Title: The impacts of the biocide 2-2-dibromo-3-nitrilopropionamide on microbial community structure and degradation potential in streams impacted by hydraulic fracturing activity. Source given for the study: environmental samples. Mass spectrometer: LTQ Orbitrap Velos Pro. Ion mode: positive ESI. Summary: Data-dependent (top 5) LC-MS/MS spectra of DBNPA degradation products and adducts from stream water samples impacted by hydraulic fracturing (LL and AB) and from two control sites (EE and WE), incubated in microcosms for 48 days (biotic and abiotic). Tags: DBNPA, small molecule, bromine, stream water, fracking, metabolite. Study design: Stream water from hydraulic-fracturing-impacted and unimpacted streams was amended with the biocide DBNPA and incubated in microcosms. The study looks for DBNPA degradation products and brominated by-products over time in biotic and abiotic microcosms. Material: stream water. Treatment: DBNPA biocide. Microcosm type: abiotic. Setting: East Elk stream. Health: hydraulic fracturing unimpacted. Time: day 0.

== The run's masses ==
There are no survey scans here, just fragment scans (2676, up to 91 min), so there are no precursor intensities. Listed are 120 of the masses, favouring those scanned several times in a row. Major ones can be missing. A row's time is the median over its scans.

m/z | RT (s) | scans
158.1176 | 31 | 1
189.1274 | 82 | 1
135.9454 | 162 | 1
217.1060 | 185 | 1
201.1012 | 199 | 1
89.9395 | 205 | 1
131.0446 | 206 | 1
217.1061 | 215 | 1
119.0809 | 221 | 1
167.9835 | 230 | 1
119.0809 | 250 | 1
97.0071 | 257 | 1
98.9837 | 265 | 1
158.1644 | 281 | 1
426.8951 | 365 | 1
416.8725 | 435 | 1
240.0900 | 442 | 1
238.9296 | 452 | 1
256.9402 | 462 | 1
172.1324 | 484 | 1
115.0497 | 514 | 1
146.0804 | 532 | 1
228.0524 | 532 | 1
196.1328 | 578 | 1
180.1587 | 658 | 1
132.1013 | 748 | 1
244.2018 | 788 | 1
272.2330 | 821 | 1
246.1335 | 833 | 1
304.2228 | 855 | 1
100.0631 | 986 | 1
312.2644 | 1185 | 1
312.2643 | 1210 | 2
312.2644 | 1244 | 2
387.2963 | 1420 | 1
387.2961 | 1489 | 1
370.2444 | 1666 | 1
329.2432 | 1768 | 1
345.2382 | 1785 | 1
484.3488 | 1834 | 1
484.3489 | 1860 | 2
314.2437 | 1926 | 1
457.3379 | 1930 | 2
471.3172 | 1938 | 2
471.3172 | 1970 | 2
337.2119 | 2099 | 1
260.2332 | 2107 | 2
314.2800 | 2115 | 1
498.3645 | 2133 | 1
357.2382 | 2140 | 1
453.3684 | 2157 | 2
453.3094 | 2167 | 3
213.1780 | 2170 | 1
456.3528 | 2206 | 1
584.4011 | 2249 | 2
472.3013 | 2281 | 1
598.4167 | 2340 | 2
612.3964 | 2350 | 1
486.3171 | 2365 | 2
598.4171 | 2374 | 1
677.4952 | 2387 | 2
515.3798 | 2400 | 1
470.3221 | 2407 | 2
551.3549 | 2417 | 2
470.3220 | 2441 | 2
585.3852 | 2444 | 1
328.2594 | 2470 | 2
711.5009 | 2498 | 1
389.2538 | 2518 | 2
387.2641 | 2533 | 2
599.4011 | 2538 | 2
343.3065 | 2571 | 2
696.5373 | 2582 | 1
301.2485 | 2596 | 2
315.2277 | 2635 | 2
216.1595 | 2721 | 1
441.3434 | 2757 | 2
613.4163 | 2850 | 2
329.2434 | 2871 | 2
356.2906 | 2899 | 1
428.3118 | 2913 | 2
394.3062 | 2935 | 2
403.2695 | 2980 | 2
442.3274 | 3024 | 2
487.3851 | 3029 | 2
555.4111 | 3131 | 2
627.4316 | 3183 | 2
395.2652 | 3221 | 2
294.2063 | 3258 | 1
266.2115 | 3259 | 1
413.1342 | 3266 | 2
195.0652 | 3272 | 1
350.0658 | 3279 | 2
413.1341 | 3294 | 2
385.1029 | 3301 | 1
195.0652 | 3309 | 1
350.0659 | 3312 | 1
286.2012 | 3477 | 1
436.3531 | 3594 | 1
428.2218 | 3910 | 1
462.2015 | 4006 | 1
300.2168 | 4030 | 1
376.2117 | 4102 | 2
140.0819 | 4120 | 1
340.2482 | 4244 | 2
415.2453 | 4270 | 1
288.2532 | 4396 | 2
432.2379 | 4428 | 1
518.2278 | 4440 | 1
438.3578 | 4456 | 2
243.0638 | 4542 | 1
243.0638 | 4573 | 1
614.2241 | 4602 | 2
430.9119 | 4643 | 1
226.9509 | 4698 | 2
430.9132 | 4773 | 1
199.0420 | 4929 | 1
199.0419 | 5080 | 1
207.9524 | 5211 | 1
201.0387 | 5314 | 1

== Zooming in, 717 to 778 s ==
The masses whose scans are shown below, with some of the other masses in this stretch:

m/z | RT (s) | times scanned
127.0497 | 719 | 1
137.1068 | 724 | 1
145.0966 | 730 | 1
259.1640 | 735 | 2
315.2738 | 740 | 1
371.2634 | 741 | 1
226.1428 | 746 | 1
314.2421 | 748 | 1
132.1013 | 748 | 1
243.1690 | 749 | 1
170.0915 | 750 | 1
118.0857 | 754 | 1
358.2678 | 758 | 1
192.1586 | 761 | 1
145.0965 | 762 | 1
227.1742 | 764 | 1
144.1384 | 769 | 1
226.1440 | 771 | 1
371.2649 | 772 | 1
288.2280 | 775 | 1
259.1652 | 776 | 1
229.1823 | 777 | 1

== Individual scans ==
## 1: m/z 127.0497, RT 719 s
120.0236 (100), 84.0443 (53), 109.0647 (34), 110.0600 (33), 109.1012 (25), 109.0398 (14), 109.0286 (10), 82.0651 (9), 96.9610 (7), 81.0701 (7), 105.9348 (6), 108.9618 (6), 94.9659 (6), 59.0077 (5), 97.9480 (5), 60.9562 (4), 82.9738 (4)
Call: Best ion formula, uncertain: C5H7N2O2+. This spectrum alone may not be enough to confirm it. Much of the strong signal is not assigned to this ion.

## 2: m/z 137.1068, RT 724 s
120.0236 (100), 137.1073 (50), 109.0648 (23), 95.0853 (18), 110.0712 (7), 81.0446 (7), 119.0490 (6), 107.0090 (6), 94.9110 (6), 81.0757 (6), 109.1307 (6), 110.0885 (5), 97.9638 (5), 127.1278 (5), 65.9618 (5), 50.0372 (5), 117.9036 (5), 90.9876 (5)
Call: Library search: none. Formula: undetermined. By mass alone: 95.0853 C7H11+, 81.0446 C4H5N2+.

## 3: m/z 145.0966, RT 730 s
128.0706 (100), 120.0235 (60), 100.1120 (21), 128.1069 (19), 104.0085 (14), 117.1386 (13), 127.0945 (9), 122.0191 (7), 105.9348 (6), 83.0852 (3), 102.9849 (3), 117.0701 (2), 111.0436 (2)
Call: Best ion formula, uncertain: C6H13N2O2+. This ion alone may not settle the call. Much of the strong signal is not assigned to this ion.

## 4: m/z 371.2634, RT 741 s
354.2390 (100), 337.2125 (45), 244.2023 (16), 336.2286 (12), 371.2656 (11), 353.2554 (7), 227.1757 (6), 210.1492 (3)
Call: [M+H]+ of C18H34N4O4; a weak lead is N'-[6-[(6-amino-6-oxohexanoyl)amino]hexyl]hexanediamide, NC(=O)CCCCC(=O)NCCCCCCNC(=O)CCCCC(N)=O or something close to it.
Structure candidates for C18H34N4O4 [M+H]+, most likely first: N'-[6-[(6-amino-6-oxohexanoyl)amino]hexyl]hexanediamide, NC(=O)CCCCC(=O)NCCCCCCNC(=O)CCCCC(N)=O 0.23; something else 0.77
Peaks: m/z 371.2656 precursor; m/z 354.2390 C18H32N3O4+ loss of NH3; m/z 353.2554 C18H33N4O3+ loss of H2O; m/z 336.2286 C18H30N3O3+ loss of H2O + NH3; m/z 244.2023 C12H26N3O2+; m/z 227.1757 C12H23N2O2+

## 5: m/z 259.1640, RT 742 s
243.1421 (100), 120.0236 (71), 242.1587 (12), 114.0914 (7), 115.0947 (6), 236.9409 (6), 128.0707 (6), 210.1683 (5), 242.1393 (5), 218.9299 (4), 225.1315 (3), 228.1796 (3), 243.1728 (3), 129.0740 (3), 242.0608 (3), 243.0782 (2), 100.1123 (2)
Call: Best ion formula, uncertain: C12H23N2O4+. This scan alone may not settle the call. Much of the strong signal is not assigned to this ion.

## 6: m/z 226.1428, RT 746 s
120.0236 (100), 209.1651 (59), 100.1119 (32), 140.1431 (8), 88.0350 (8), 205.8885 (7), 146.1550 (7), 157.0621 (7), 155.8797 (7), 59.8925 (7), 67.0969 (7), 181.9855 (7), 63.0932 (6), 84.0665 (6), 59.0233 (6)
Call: Best ion formula, uncertain: C12H20NO3+. This ion alone may not settle the call. Much of the strong signal is not assigned to this ion.

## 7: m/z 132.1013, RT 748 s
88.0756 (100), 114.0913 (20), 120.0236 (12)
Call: Likely formula C6H13NO2 ([M+H]+, ion C6H14NO2+).
Structure candidates for C6H13NO2 [M+H]+, most likely first: 4-(2-Hydroxyethyl)morpholine, OCCN1CCOCC1 0.42; something else 0.58
Peaks: m/z 114.0913 C6H12NO+ loss of H2O; m/z 88.0756 C4H10NO+ loss of C2H4O

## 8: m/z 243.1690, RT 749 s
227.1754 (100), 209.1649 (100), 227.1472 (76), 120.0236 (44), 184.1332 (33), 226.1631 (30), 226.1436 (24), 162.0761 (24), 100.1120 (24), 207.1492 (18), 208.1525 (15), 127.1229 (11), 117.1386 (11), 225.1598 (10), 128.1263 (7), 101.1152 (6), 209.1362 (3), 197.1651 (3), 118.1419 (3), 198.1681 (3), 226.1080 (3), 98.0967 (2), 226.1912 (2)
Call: Best ion formula, uncertain: C12H23N2O3+.

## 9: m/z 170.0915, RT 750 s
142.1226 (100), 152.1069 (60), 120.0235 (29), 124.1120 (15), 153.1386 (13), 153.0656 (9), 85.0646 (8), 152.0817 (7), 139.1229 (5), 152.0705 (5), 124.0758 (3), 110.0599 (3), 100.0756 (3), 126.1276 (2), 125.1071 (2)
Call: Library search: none. Formula: undetermined.

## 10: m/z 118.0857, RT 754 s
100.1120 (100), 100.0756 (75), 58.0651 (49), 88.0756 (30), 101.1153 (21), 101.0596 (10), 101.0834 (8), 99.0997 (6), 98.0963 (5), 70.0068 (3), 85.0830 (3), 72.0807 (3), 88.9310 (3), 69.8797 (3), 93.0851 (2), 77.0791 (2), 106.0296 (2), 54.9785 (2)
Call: Best ion formula, uncertain: C5H12NO2+. This ion alone may not settle the call.
Peaks: m/z 101.0596 C5H9O2+ loss of NH3

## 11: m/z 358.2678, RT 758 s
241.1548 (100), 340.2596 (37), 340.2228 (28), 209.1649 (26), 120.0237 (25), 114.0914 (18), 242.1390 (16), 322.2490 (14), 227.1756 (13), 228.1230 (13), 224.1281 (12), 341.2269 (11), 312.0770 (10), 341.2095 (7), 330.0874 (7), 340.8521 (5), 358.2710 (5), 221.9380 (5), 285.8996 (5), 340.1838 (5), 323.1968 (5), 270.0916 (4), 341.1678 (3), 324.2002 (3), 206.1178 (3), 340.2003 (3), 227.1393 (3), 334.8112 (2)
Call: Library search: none. Tentative formulas, best first: C18H36N3O4+, score 0.67. The first would be C18H35N3O4 as [M+H]+. If C18H36N3O4+: fragments: 340.2596 C18H34N3O3+, 322.2490 C18H32N3O2+, 242.1390 C12H20NO4+, 241.1548 C12H21N2O3+, 228.1230 C11H18NO4+, 227.1756 C12H23N2O2+, 209.1649 C12H21N2O+, 114.0914 C6H12NO+.

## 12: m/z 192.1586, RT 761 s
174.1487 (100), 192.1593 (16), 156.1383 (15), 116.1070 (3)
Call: [M+H]+ of C9H21NO3; a weak lead is Triisopropanolamine, CC(O)CN(CC(C)O)CC(C)O or something close to it. Class: Organonitrogen compounds.
Structure candidates for C9H21NO3 [M+H]+, most likely first: Triisopropanolamine, CC(O)CN(CC(C)O)CC(C)O 0.26; something else 0.74
Peaks: m/z 192.1593 precursor; m/z 174.1487 C9H20NO2+ loss of H2O; m/z 156.1383 C9H18NO+ loss of 2 H2O

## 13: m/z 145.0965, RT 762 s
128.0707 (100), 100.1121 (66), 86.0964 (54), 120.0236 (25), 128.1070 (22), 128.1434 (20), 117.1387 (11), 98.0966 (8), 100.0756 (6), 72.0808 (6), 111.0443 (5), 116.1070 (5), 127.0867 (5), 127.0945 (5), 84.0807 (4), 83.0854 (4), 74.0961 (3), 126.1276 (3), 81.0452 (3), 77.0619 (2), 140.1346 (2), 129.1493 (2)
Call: [M+H]+ of C6H12N2O2; best candidate, uncertain: Adipamide, NC(=O)CCCCC(N)=O.
Structure candidates for C6H12N2O2 [M+H]+, most likely first: Adipamide, NC(=O)CCCCC(N)=O 0.59; something else 0.41
Peaks: m/z 128.0707 C6H10NO2+ loss of NH3; m/z 127.0867 C6H11N2O+ loss of H2O; m/z 100.0756 C5H10NO+ loss of CH3NO; m/z 86.0964 C5H12N+ loss of CHNO2; m/z 84.0807 C5H10N+ loss of CH3NO2; m/z 72.0808 C4H10N+ loss of C2H3NO2

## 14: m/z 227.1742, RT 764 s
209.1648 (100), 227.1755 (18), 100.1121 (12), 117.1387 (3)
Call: Likely formula C12H22N2O2 ([M+H]+, ion C12H23N2O2+).
Structure candidates for C12H22N2O2 [M+H]+, most likely first: 1,8-diazacyclotetradecane-2,7-dione, O=C1CCCCC(=O)NCCCCCCN1 0.23; something else 0.77
Peaks: m/z 227.1755 precursor; m/z 209.1648 C12H21N2O+ loss of H2O; m/z 100.1121 C6H14N+

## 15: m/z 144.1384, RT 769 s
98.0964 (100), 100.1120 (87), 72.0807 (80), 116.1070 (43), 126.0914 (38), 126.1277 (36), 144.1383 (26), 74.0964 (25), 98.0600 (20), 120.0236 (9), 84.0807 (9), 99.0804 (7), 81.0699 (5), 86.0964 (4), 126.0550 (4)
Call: Likely formula C8H17NO ([M+H]+, ion C8H18NO+).
Structure candidates for C8H17NO [M+H]+, most likely first: 3-(diethylamino)butan-2-one, CCN(CC)C(C)C(C)=O 0.13; something else 0.87
Peaks: m/z 144.1383 precursor; m/z 126.1277 C8H16N+ loss of H2O; m/z 116.1070 C6H14NO+ loss of C2H4; m/z 100.1120 C6H14N+ loss of C2H4O; m/z 99.0804 C6H11O+ loss of C2H7N; m/z 98.0964 C6H12N+ loss of C2H6O; m/z 86.0964 C5H12N+ loss of C3H6O; m/z 84.0807 C5H10N+ loss of C3H8O; m/z 81.0699 C6H9+; m/z 74.0964 C4H12N+ loss of C4H6O; m/z 72.0807 C4H10N+ loss of C4H8O

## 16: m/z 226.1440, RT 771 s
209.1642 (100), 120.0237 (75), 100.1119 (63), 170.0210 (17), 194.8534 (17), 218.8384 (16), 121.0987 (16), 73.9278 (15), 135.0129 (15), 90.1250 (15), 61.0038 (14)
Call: Best ion formula, uncertain: C12H20NO3+. This ion alone may not settle the call. Much of the strong signal is not assigned to this ion.

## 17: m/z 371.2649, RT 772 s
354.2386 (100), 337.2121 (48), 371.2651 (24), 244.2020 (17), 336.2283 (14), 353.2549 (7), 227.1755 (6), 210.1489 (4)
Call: [M+H]+ of C18H34N4O4; a weak lead is N'-[6-[(6-amino-6-oxohexanoyl)amino]hexyl]hexanediamide, NC(=O)CCCCC(=O)NCCCCCCNC(=O)CCCCC(N)=O or something close to it.
Structure candidates for C18H34N4O4 [M+H]+, most likely first: N'-[6-[(6-amino-6-oxohexanoyl)amino]hexyl]hexanediamide, NC(=O)CCCCC(=O)NCCCCCCNC(=O)CCCCC(N)=O 0.23; something else 0.77
Peaks: m/z 371.2651 precursor; m/z 354.2386 C18H32N3O4+ loss of NH3; m/z 353.2549 C18H33N4O3+ loss of H2O; m/z 336.2283 C18H30N3O3+ loss of H2O + NH3; m/z 244.2020 C12H26N3O2+; m/z 227.1755 C12H23N2O2+

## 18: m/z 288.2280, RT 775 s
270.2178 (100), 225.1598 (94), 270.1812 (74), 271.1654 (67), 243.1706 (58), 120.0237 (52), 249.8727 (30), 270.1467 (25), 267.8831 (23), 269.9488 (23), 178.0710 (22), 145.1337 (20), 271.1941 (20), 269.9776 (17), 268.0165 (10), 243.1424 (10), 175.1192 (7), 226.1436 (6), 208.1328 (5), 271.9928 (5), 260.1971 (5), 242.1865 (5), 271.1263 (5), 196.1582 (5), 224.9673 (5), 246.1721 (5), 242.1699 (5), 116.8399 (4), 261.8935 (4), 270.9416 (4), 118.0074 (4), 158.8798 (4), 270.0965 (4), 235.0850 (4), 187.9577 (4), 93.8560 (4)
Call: Best ion formula, uncertain: C14H30N3O3+. Much of the strong signal is not assigned to this ion.

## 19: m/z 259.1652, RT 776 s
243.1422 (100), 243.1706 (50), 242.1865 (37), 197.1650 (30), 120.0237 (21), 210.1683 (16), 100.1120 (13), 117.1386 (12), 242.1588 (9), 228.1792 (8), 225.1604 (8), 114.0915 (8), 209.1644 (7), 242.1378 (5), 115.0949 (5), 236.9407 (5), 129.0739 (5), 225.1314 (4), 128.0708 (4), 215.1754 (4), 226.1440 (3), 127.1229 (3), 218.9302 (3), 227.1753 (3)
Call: Composition C12H23N2O4+; not identified further. This scan alone may not settle the call. Much of the strong signal is not assigned to this ion.

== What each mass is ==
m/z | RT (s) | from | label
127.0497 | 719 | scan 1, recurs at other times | tentatively C5H7N2O2+ (the spectrum may be mixed) (perhaps background, or a peak's tail)
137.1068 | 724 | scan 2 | no label
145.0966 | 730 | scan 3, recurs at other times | tentatively C6H13N2O2+ (the spectrum may be mixed) (perhaps background, or a peak's tail)
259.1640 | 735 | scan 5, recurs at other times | tentatively C12H23N2O4+ (the spectrum may be mixed) (perhaps background, or a peak's tail)
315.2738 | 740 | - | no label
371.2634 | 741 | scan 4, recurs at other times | tentatively N'-[6-[(6-amino-6-oxohexanoyl)amino]hexyl]hexanediamide or an isomer, C18H34N4O4 [M+H]+, usually a lab contaminant (perhaps background, or a peak's tail)
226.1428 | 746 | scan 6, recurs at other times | tentatively C12H20NO3+ (the spectrum may be mixed) (perhaps background, or a peak's tail)
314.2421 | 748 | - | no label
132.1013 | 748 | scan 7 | probably C6H13NO2 [M+H]+
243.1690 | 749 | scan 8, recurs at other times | tentatively C12H23N2O3+ (perhaps background, or a peak's tail)
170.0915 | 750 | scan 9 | no label
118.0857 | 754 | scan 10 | tentatively C5H12NO2+
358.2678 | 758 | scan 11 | no label
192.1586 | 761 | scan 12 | tentatively Triisopropanolamine or an isomer, C9H21NO3 [M+H]+, usually a lab contaminant
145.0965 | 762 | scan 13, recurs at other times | tentatively Adipamide, C6H12N2O2 [M+H]+ (perhaps background, or a peak's tail)
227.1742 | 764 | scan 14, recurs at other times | probably C12H22N2O2 [M+H]+ (perhaps background, or a peak's tail)
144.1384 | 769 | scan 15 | probably C8H17NO [M+H]+
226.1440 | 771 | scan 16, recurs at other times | tentatively C12H20NO3+ (the spectrum may be mixed) (perhaps background, or a peak's tail)
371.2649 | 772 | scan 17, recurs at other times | tentatively N'-[6-[(6-amino-6-oxohexanoyl)amino]hexyl]hexanediamide or an isomer, C18H34N4O4 [M+H]+, usually a lab contaminant (perhaps background, or a peak's tail)
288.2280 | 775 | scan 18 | tentatively C14H30N3O3+ (the spectrum may be mixed)
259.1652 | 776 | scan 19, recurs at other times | probably C12H23N2O4+ (the spectrum may be mixed) (perhaps background, or a peak's tail)
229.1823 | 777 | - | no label